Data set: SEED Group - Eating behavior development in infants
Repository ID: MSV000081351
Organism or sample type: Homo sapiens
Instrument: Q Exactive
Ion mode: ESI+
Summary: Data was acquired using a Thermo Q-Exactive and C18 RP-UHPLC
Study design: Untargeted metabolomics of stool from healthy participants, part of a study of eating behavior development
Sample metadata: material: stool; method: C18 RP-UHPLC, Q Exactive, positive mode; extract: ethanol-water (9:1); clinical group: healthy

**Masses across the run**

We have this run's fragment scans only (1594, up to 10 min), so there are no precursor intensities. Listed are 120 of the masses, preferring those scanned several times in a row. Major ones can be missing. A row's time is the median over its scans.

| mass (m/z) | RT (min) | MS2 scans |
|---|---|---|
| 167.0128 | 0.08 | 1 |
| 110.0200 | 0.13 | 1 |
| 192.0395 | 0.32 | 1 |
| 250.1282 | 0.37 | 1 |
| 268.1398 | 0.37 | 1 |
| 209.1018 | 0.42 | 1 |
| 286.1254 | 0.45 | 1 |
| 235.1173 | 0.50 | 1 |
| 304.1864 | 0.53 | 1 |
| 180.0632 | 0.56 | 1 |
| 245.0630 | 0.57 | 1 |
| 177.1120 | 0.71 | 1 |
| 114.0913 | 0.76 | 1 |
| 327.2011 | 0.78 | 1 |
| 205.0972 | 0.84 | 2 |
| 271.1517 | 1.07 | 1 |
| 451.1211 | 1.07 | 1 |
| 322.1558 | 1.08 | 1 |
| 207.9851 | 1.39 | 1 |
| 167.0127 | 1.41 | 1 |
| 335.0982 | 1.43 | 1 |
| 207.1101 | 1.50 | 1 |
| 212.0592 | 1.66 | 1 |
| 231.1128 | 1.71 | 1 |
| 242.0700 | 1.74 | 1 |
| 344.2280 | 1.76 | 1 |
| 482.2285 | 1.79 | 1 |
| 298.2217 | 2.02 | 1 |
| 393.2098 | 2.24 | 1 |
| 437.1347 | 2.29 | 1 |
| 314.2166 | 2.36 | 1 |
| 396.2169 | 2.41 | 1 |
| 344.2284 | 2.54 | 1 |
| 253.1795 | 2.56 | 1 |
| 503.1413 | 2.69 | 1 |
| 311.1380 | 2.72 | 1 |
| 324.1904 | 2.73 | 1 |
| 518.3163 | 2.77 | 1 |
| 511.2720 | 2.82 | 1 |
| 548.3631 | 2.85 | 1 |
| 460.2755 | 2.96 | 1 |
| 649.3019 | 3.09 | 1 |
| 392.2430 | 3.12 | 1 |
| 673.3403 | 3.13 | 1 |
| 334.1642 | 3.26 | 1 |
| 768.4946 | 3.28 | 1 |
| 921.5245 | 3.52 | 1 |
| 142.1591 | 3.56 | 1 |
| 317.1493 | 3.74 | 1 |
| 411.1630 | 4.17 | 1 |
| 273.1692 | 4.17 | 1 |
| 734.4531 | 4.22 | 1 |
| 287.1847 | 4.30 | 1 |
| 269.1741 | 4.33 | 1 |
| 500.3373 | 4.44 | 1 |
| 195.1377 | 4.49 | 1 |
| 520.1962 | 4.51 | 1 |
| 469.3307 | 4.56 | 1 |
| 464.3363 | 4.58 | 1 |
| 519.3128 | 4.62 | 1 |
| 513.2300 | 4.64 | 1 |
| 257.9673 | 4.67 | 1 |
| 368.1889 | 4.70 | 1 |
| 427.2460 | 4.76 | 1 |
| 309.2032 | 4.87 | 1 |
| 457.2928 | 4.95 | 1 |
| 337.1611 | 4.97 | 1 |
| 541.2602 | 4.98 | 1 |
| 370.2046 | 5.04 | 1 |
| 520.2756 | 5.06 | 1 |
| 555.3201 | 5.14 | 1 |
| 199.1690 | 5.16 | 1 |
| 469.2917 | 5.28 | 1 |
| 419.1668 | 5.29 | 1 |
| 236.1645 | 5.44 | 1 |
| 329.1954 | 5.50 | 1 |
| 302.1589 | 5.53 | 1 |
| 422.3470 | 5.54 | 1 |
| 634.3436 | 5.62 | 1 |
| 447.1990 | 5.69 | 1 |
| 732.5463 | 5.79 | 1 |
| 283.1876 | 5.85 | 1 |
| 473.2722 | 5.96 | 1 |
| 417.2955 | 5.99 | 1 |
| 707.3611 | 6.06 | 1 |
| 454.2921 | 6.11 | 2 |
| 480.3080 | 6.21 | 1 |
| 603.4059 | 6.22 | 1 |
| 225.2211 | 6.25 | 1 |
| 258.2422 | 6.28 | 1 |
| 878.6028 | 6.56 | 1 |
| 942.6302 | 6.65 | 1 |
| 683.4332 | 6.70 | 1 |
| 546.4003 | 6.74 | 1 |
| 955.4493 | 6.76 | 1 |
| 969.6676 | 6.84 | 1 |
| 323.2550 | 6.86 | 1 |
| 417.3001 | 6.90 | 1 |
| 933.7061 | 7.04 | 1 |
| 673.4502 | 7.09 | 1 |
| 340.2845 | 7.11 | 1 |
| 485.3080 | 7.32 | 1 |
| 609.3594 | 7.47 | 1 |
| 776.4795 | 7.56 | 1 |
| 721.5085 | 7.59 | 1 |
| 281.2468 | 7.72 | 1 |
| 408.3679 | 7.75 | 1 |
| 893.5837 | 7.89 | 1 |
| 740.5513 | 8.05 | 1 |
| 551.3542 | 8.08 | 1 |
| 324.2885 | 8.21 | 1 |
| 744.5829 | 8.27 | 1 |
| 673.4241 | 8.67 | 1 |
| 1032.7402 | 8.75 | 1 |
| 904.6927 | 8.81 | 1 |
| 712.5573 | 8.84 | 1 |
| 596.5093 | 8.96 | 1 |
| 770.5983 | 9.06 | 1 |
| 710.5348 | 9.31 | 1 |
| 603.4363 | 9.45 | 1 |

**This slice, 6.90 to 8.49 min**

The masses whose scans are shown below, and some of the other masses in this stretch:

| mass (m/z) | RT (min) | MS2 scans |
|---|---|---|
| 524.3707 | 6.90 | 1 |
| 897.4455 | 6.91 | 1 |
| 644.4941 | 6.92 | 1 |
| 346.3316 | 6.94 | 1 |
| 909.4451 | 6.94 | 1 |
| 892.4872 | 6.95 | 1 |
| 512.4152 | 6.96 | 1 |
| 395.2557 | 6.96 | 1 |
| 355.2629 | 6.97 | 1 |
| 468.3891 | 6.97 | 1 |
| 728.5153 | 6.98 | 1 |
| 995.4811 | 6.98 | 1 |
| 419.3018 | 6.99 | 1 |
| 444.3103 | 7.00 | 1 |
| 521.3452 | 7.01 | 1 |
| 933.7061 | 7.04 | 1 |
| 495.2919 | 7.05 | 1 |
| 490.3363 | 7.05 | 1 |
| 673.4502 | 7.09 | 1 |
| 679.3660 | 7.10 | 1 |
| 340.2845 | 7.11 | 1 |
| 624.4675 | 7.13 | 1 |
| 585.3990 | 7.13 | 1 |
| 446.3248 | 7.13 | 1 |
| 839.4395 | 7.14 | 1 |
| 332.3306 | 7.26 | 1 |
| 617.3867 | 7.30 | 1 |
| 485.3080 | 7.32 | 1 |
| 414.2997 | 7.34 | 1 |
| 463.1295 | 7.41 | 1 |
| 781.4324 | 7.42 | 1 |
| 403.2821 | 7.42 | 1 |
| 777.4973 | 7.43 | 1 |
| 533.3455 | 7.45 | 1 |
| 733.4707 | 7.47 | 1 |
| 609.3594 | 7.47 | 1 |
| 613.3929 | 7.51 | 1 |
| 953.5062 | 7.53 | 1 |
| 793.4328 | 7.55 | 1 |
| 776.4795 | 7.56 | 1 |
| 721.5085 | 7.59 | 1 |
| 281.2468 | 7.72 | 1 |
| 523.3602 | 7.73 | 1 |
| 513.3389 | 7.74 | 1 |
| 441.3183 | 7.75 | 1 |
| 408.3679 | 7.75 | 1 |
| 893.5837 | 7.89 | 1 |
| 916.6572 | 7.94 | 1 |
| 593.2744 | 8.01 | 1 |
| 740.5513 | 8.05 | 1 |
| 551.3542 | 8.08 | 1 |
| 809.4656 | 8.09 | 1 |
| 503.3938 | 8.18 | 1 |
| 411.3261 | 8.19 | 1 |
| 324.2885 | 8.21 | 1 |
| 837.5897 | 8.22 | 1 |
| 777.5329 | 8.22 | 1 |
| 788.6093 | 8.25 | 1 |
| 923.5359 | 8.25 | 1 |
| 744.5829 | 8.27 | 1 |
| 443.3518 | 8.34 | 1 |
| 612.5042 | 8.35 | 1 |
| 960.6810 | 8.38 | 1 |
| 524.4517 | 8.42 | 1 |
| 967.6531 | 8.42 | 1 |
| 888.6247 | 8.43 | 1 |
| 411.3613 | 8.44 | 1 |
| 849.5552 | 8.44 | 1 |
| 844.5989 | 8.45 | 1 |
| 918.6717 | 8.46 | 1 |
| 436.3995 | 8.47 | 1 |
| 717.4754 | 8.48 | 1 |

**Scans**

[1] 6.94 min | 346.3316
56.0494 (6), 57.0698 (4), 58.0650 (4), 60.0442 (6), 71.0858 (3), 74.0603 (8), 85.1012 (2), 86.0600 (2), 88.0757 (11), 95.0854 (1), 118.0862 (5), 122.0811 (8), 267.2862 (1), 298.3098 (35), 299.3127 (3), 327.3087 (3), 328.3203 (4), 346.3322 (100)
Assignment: [M+H]+ of C20H43NO3; a weak lead is N,N-bis(2-hydroxyethyl)hexadecan-1-amine oxide, CCCCCCCCCCCCCCCC[N+]([O-])(CCO)CCO or something close to it. Estimated probability 0.60. Likely class: Organonitrogen compounds.
Fragment ions:
  56.0494: C3H6N+
  57.0698: C4H9+
  58.0650: C3H8N+
  60.0442: C2H6NO+
  71.0858: C5H11+
  74.0603: C3H8NO+
  85.1012: C6H13+
  86.0600: C4H8NO+
  88.0757: C4H10NO+
  118.0862: C5H12NO2+
  122.0811: C4H12NO3+
  298.3098: C19H40NO+ loss of CH4O2
  328.3203: C20H42NO2+ loss of H2O
  346.3322: C20H44NO3+ precursor

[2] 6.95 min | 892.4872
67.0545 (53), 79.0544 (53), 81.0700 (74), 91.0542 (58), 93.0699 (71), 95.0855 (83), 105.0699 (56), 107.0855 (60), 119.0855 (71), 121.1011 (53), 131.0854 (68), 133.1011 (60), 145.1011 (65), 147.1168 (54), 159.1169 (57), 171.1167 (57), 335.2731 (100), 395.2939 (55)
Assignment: Small ions: 171.1167 C13H15+, 159.1169 C12H15+, 147.1168 C11H15+, 145.1011 C11H13+, 131.0854 C10H11+, 121.1011 C9H13+, 119.0855 C9H11+, 107.0855 C8H11+, 105.0699 C8H9+, 95.0855 C7H11+, 93.0699 C7H9+, 91.0542 C7H7+, 81.0700 C6H9+, 79.0544 C6H7+, 67.0545 C5H7+. Often a marker: 91.0542 (benzyl or tropylium); isomers are possible.

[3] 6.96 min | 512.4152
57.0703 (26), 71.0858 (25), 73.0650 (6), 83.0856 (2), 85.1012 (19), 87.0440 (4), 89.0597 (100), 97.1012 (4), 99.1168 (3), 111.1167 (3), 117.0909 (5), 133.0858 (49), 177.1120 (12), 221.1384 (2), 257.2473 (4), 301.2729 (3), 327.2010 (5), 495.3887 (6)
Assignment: [M+NH4]+ of C26H54O8; a weak lead is Dodecylheptaglycol, CCCCCCCCCCCCOCCOCCOCCOCCOCCOCCOCCO or something close to it. Estimated probability 0.54. Likely class: Organooxygen compounds.
Fragment ions:
  57.0703: C4H9+
  71.0858: C5H11+
  73.0650: C4H9O+
  85.1012: C6H13+
  89.0597: C4H9O2+
  117.0909: C6H13O2+
  177.1120: C8H17O4+
  257.2473: C16H33O2+
  327.2010: C14H31O8+
  495.3887: C26H55O8+ loss of NH3

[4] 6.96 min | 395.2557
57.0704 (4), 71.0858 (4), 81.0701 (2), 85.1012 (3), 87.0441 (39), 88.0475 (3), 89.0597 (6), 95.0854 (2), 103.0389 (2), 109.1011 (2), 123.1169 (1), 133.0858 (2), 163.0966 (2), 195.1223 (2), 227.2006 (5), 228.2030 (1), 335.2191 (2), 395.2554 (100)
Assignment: Tentative composition C24H36NaO3+. Another ion of the same compound would help confirm this. Estimated probability 0.85.
Fragment ions:
  57.0704: C4H9+
  71.0858: C5H11+
  81.0701: C6H9+
  85.1012: C6H13+
  87.0441: C4H7O2+
  95.0854: C7H11+
  103.0389: C4H7O3+
  109.1011: C8H13+
  227.2006: C14H27O2+
  395.2554: C24H36NaO3+ precursor

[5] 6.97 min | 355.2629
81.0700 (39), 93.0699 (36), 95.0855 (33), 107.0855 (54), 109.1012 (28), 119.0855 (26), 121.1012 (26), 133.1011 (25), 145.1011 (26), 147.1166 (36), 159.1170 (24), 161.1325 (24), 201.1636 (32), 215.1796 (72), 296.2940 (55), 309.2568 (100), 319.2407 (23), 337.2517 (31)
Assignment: Ion formula C24H35O2+; adduct and structure open. Estimated probability 1.00.
Fragment ions:
  81.0700: C6H9+
  93.0699: C7H9+
  95.0855: C7H11+
  107.0855: C8H11+
  109.1012: C8H13+
  119.0855: C9H11+
  121.1012: C9H13+
  145.1011: C11H13+
  147.1166: C11H15+
  159.1170: C12H15+
  161.1325: C12H17+
  201.1636: C15H21+
  215.1796: C16H23+
  309.2568: C23H33+ loss of CH2O2
  319.2407: C24H31+ loss of 2 H2O
  337.2517: C24H33O+ loss of H2O

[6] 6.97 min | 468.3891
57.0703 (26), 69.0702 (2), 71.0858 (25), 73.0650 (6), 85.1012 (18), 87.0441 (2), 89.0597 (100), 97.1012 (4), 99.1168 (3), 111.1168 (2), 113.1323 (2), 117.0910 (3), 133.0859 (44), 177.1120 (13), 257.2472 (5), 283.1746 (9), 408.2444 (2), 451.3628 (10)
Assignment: [M+NH4]+ of C24H50O7; a weak lead is Hexaethylene glycol monododecyl ether, CCCCCCCCCCCCOCCOCCOCCOCCOCCOCCO or something close to it. Estimated probability 0.57. Likely class: Organooxygen compounds.
Fragment ions:
  57.0703: C4H9+
  71.0858: C5H11+
  73.0650: C4H9O+
  85.1012: C6H13+
  257.2472: C16H33O2+
  283.1746: C12H27O7+
  451.3628: C24H51O7+ loss of NH3

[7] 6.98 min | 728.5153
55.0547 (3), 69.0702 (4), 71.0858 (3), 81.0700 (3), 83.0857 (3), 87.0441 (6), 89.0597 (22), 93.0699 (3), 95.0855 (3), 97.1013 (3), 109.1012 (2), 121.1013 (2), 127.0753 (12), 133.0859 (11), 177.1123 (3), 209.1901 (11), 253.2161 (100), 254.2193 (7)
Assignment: Tentative composition C36H74NO13+. Another ion of the same compound would help confirm this. Estimated probability 0.53.
Fragment ions:
  69.0702: C5H9+
  87.0441: C4H7O2+
  89.0597: C4H9O2+
  127.0753: C7H11O2+
  209.1901: C14H25O+
  253.2161: C16H29O2+

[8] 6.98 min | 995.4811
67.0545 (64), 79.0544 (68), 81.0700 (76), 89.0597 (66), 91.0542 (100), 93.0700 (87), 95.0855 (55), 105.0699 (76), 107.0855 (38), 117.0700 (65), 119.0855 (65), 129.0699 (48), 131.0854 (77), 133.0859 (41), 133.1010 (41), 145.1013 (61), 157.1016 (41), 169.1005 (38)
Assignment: Small ions: 169.1005 C13H13+, 157.1016 C12H13+, 145.1013 C11H13+, 131.0854 C10H11+, 129.0699 C10H9+, 119.0855 C9H11+, 117.0700 C9H9+, 107.0855 C8H11+, 105.0699 C8H9+, 95.0855 C7H11+, 93.0700 C7H9+, 91.0542 C7H7+, 89.0597 C4H9O2+, 81.0700 C6H9+, 79.0544 C6H7+, 67.0545 C5H7+. Often a marker: 91.0542 (benzyl or tropylium), 89.0597 (polyethylene glycol unit); isomers are possible.

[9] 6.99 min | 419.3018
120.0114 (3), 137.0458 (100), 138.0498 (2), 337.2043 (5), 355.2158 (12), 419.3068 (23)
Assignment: Ranked ion formulas (unconfirmed): C23H39N4O3+, score 0.15.

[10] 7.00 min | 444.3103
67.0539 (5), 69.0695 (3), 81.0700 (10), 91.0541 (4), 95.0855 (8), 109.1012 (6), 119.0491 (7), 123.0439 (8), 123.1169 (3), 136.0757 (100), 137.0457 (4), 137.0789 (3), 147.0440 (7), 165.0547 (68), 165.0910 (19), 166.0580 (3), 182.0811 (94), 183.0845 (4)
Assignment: Tentatively the lipid FA 18:2 amide of tyrosine (C27H41NO4, [M+H]+). Estimated probability 0.59.
Fragment ions:
  67.0539: C5H7+
  81.0700: C6H9+
  95.0855: C7H11+
  109.1012: C8H13+
  119.0491: C8H7O+
  123.0439: C7H7O2+
  136.0757: C8H10NO+
  147.0440: C9H7O2+
  165.0547: C9H9O3+
  165.0910: C10H13O2+
  182.0811: C9H12NO3+

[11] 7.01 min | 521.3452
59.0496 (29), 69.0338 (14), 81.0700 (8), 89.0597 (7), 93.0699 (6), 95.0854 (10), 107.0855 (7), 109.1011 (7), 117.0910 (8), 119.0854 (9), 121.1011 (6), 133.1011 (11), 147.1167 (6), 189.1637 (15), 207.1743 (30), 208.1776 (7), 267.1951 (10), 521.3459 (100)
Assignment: Small ions: 147.1167 C11H15+, 121.1011 C9H13+, 119.0854 C9H11+, 109.1011 C8H13+, 107.0855 C8H11+, 95.0854 C7H11+, 93.0699 C7H9+, 89.0597 C4H9O2+, 81.0700 C6H9+, 69.0338 C4H5O+, 59.0496 C3H7O+. Often a marker: 89.0597 (polyethylene glycol unit); isomers are possible. Ranked ion formulas (unconfirmed): C30H49O7+, score 0.46.

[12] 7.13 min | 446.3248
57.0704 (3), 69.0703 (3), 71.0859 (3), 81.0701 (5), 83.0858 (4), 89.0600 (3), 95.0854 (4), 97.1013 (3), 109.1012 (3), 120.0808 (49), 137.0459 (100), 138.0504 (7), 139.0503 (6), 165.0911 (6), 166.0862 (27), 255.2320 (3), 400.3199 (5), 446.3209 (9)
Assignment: Ion formula C27H44NO4+; adduct and structure open.

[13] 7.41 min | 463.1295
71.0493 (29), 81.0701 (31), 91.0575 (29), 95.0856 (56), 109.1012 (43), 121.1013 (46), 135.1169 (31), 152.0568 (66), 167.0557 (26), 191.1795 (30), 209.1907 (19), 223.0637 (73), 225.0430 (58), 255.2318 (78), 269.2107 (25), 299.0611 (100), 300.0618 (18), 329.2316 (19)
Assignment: Reads as siloxane background ion. Estimated probability 0.86.

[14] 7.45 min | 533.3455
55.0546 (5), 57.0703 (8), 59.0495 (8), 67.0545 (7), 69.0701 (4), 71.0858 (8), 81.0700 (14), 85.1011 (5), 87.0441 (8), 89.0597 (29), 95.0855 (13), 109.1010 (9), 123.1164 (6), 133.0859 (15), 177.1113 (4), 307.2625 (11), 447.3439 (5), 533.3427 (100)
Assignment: Tentative composition C29H50NaO7+. Another ion of the same compound would help confirm this. Estimated probability 0.57.
Fragment ions:
  55.0546: C4H7+
  57.0703: C4H9+
  59.0495: C3H7O+
  67.0545: C5H7+
  69.0701: C5H9+
  71.0858: C5H11+
  81.0700: C6H9+
  85.1011: C6H13+
  87.0441: C4H7O2+
  95.0855: C7H11+
  109.1010: C8H13+
  123.1164: C9H15+
  307.2625: C20H35O2+
  447.3439: C26H48NaO4+ loss of C3H2O3
  533.3427: C29H50NaO7+ precursor

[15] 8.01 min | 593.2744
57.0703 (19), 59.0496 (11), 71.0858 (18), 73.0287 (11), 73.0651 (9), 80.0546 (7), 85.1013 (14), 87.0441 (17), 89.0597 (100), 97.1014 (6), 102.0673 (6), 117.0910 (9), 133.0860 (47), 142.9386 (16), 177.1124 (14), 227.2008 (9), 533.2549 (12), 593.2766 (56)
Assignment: Precursor loses C2H4O2 to 533.2549. Ranked ion formulas (unconfirmed): C34H41O9+, score 0.63. Assuming C34H41O9+: fragments: 533.2549 C32H37O7+, 227.2008 C14H27O2+, 117.0910 C6H13O2+, 97.1014 C7H13+, 87.0441 C4H7O2+, 85.1013 C6H13+, 73.0651 C4H9O+, 73.0287 C3H5O2+, 71.0858 C5H11+, 59.0496 C3H7O+, 57.0703 C4H9+.

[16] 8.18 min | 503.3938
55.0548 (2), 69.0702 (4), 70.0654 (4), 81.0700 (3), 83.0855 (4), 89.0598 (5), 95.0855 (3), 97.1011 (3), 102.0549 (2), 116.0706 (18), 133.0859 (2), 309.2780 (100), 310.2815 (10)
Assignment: Ion C28H55O7+, likely [M+H]+ of C28H54O7; structure open. Estimated probability 0.78.
Fragment ions:
  69.0702: C5H9+
  309.2780: C20H37O2+

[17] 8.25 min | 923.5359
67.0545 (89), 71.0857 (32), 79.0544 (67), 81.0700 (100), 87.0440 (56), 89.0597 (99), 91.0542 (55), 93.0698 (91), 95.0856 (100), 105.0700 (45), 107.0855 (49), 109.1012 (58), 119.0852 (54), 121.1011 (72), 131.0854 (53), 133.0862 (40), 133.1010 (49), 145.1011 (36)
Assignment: Small ions: 145.1011 C11H13+, 131.0854 C10H11+, 121.1011 C9H13+, 119.0852 C9H11+, 109.1012 C8H13+, 107.0855 C8H11+, 105.0700 C8H9+, 95.0856 C7H11+, 93.0698 C7H9+, 91.0542 C7H7+, 89.0597 C4H9O2+, 87.0440 C4H7O2+, 81.0700 C6H9+, 79.0544 C6H7+, 71.0857 C5H11+, 67.0545 C5H7+. Often a marker: 91.0542 (benzyl or tropylium), 89.0597 (polyethylene glycol unit); isomers are possible.

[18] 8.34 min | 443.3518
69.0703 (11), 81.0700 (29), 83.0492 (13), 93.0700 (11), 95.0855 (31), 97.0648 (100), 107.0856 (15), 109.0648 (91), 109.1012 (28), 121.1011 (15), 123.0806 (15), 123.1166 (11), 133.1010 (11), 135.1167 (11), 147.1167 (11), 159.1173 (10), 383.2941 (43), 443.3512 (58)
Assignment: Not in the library, but it fragments like Testosterone cypionate (CC12CCC(=O)C=C1CCC1C2CCC2(C)C(OC(=O)CCC3CCCC3)CCC12) offset by +30.0470 = +C2H6. 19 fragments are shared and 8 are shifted. Ion C29H47O3+, neutral C29H46O3. The formula is firmer than the structure.
Fragment ions:
  69.0703: C5H9+
  81.0700: C6H9+
  83.0492: C5H7O+
  93.0700: C7H9+
  95.0855: C7H11+
  97.0648: C6H9O+
  107.0856: C8H11+
  109.0648: C7H9O+
  109.1012: C8H13+
  121.1011: C9H13+
  123.0806: C8H11O+
  123.1166: C9H15+
  135.1167: C10H15+
  147.1167: C11H15+
  159.1173: C12H15+
  443.3512: C29H47O3+ precursor

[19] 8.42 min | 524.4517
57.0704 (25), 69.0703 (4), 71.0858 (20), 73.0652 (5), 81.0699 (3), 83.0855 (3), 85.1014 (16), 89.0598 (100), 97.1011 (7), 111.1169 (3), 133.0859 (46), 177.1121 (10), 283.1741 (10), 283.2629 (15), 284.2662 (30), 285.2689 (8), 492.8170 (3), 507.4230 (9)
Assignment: [M+NH4]+ of C28H58O7; a weak lead is CCCCCCCCCCCCCCCCOCCOCCOCCOCCOCCOCCO or something close to it. Estimated probability 0.52. Likely class: Organooxygen compounds.
Fragment ions:
  57.0704: C4H9+
  71.0858: C5H11+
  73.0652: C4H9O+
  85.1014: C6H13+
  97.1011: C7H13+
  283.1741: C12H27O7+
  283.2629: C18H35O2+
  507.4230: C28H59O7+ loss of NH3
Candidates for C28H58O7 [M+NH4]+, with the chance of each:
  CCCCCCCCCCCCCCCCOCCOCCOCCOCCOCCOCCO, p=38%
  none of these, p=62%

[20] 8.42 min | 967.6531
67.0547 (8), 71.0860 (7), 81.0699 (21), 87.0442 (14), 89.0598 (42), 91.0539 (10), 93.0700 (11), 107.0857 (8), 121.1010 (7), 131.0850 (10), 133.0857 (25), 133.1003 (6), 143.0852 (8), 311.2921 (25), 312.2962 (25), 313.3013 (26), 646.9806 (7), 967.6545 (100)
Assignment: Ion C48H96NaO17+, likely [M+Na]+ of C48H96O17; structure open. Another ion of the same compound would help confirm this. Estimated probability 0.74.
Fragment ions:
  67.0547: C5H7+
  71.0860: C5H11+
  81.0699: C6H9+
  87.0442: C4H7O2+
  89.0598: C4H9O2+
  91.0539: C7H7+
  93.0700: C7H9+
  107.0857: C8H11+
  121.1010: C9H13+
  131.0850: C10H11+
  143.0852: C11H11+
  967.6545: C48H96NaO17+ precursor

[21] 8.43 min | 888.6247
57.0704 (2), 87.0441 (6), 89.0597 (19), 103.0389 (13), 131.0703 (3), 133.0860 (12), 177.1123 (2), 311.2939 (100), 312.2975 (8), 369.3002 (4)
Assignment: [M+NH4]+ of C44H86O16; a weak lead is CCCCCCCCCCCCCCCCCC(=O)OCCOCCOCCOCCOCCOCCOCCOCCOCCOCCOCCOCCOCC(=O)O or something close to it. Estimated probability 0.68. Likely class: Carboxylic acids and derivatives.
Fragment ions:
  87.0441: C4H7O2+
  89.0597: C4H9O2+
  103.0389: C4H7O3+
  311.2939: C20H39O2+
  369.3002: C22H41O4+

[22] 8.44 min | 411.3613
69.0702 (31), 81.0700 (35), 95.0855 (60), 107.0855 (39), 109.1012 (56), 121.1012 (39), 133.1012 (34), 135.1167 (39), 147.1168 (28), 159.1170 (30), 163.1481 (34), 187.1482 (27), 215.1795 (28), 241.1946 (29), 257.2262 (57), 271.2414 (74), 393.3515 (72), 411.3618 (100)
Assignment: Precursor loses H2O to 393.3515. Small ions: 163.1481 C12H19+, 159.1170 C12H15+, 147.1168 C11H15+, 135.1167 C10H15+, 121.1012 C9H13+, 109.1012 C8H13+, 107.0855 C8H11+, 95.0855 C7H11+, 81.0700 C6H9+, 69.0702 C5H9+.

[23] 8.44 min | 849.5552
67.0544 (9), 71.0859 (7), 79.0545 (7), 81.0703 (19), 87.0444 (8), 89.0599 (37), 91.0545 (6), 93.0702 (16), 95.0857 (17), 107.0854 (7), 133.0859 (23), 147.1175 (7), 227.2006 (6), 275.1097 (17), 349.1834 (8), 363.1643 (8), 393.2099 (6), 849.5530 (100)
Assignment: Ion C42H82NaO15+, likely [M+Na]+ of C42H82O15; structure open. This scan alone may not settle the call. Estimated probability 0.86.
Fragment ions:
  67.0544: C5H7+
  71.0859: C5H11+
  79.0545: C6H7+
  81.0703: C6H9+
  87.0444: C4H7O2+
  89.0599: C4H9O2+
  91.0545: C7H7+
  93.0702: C7H9+
  95.0857: C7H11+
  107.0854: C8H11+
  147.1175: C11H15+
  227.2006: C14H27O2+
  275.1097: C10H20NaO7+
  349.1834: C14H30NaO8+
  849.5530: C42H82NaO15+ precursor
Candidates for C42H82O15 [M+Na]+, with the chance of each:
  CCCCCCCCCCCCCCCCCC(=O)OCCOCCOCCOCCOCCOCCOCCOCCOCCOCCOCCOCC(=O)O, p=39%
  none of these, p=61%

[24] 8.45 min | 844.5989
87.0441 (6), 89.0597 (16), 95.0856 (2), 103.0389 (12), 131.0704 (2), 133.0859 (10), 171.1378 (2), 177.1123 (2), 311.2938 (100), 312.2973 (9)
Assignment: Elutes with scan 23, and together they fit one molecule, C42H82O15, as [M+Na]+ there and [M+NH4]+ here. [M+NH4]+ of C42H82O15; a weak lead is CCCCCCCCCCCCCCCCCC(=O)OCCOCCOCCOCCOCCOCCOCCOCCOCCOCCOCCOCC(=O)O or something close to it. Estimated probability 0.69. Likely class: Carboxylic acids and derivatives.
Fragment ions:
  87.0441: C4H7O2+
  89.0597: C4H9O2+
  103.0389: C4H7O3+
  311.2938: C20H39O2+

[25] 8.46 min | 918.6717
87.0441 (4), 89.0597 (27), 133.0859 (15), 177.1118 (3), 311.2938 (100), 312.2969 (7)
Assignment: Likely CCCCCCCCCCCCCCCCCC(=O)OCCOCCOCCOCCOCCOCCOCCOCCOCCOCCOCCOCCOCCOCCO or a close isomer (C46H92O16, [M+NH4]+). Estimated probability 0.70. Likely class: Fatty Acyls.
Fragment ions:
  87.0441: C4H7O2+
  89.0597: C4H9O2+
  311.2938: C20H39O2+

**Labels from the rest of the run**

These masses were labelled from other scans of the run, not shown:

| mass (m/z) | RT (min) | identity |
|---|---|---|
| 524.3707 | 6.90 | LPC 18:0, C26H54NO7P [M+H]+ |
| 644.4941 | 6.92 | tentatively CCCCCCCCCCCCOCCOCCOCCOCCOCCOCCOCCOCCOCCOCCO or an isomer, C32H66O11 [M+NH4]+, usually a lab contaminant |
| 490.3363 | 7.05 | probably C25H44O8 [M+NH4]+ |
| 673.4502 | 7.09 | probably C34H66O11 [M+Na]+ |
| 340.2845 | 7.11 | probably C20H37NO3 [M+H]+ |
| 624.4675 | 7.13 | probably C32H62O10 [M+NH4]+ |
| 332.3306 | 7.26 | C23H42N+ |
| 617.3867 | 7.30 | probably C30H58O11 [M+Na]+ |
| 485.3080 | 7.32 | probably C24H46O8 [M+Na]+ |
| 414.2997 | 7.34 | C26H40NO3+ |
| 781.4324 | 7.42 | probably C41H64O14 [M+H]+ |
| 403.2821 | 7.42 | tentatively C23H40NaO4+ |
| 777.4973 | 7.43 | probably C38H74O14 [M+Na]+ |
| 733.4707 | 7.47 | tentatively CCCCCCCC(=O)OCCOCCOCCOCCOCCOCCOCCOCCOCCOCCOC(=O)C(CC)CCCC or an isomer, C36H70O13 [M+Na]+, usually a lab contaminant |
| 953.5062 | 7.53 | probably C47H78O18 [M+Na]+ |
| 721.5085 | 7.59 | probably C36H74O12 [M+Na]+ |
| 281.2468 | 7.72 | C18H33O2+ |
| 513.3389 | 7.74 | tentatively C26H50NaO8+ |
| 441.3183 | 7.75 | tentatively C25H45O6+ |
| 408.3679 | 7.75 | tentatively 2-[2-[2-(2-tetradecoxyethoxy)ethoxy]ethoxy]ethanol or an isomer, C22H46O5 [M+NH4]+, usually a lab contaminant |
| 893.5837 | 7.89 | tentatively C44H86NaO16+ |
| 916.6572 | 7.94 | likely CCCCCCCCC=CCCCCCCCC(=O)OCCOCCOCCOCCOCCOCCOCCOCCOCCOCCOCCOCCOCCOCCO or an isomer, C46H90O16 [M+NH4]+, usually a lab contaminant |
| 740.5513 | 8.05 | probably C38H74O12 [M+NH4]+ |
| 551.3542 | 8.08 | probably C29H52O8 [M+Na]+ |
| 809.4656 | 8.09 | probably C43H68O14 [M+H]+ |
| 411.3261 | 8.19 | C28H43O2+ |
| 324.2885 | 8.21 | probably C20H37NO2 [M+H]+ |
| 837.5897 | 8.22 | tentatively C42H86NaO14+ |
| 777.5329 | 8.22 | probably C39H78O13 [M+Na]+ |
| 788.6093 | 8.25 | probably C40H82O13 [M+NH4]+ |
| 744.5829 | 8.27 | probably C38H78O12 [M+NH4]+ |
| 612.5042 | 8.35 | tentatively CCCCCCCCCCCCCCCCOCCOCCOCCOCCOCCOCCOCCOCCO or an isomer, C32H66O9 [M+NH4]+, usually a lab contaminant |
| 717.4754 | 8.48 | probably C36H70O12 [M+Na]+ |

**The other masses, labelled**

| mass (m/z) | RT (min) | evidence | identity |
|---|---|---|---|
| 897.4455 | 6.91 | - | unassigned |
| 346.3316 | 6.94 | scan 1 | tentatively N,N-bis(2-hydroxyethyl)hexadecan-1-amine oxide or an isomer, C20H43NO3 [M+H]+, usually a lab contaminant |
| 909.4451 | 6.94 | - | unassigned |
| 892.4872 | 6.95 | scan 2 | unassigned |
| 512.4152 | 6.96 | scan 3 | tentatively Dodecylheptaglycol or an isomer, C26H54O8 [M+NH4]+, usually a lab contaminant |
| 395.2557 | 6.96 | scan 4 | tentatively C24H36NaO3+ |
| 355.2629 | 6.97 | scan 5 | C24H35O2+ |
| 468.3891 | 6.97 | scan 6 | tentatively Hexaethylene glycol monododecyl ether or an isomer, C24H50O7 [M+NH4]+, usually a lab contaminant |
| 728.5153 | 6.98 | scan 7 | tentatively C36H74NO13+ |
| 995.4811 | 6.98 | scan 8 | unassigned |
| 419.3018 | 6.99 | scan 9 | unassigned |
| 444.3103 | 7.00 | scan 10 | tentatively FA 18:2 amide of tyrosine, C27H41NO4 [M+H]+ |
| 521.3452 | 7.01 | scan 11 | unassigned |
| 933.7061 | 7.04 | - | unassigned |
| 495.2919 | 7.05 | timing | probably [M+Na]+ of the molecule that gives 490.3363 (C25H44O8) |
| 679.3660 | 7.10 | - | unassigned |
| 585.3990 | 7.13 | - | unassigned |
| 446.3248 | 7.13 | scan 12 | probably C27H44NO4+ |
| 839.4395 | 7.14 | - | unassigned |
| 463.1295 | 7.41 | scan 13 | probably a siloxane background ion |
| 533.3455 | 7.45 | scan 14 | tentatively C29H50NaO7+ |
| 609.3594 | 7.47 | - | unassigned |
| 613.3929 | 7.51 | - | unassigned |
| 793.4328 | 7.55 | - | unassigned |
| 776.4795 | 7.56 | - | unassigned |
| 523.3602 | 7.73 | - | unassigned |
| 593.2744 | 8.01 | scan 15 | unassigned |
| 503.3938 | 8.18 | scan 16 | probably C28H54O7 [M+H]+ |
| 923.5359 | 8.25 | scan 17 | unassigned |
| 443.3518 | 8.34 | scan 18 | C29H47O3+ |
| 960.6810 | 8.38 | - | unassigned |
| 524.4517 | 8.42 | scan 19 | tentatively CCCCCCCCCCCCCCCCOCCOCCOCCOCCOCCOCCO or an isomer, C28H58O7 [M+NH4]+, usually a lab contaminant |
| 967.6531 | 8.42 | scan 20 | probably C48H96O17 [M+Na]+ |
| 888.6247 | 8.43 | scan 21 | tentatively CCCCCCCCCCCCCCCCCC(=O)OCCOCCOCCOCCOCCOCCOCCOCCOCCOCCOCCOCCOCC(=O)O or an isomer, C44H86O16 [M+NH4]+, usually a lab contaminant |
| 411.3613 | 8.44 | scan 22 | unassigned |
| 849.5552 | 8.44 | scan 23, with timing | probably [M+Na]+ of the molecule that gives 844.5989 (C42H82O15), usually a lab contaminant |
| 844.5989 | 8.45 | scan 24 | tentatively CCCCCCCCCCCCCCCCCC(=O)OCCOCCOCCOCCOCCOCCOCCOCCOCCOCCOCCOCC(=O)O or an isomer, C42H82O15 [M+NH4]+, usually a lab contaminant |
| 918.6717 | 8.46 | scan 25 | likely CCCCCCCCCCCCCCCCCC(=O)OCCOCCOCCOCCOCCOCCOCCOCCOCCOCCOCCOCCOCCOCCO or an isomer, C46H92O16 [M+NH4]+, usually a lab contaminant |
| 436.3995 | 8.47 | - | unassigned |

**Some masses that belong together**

- At 7.05 min, 2 masses probably come from one molecule, C25H44O8: 490.3363 [M+NH4]+ and 495.2919 [M+Na]+.
- At 8.45 min, 2 masses probably come from one molecule, tentatively CCCCCCCCCCCCCCCCCC(=O)OCCOCCOCCOCCOCCOCCOCCOCCOCCOCCOCCOCC(=O)O or an isomer (C42H82O15), usually a lab contaminant: 844.5989 [M+NH4]+ and 849.5552 [M+Na]+.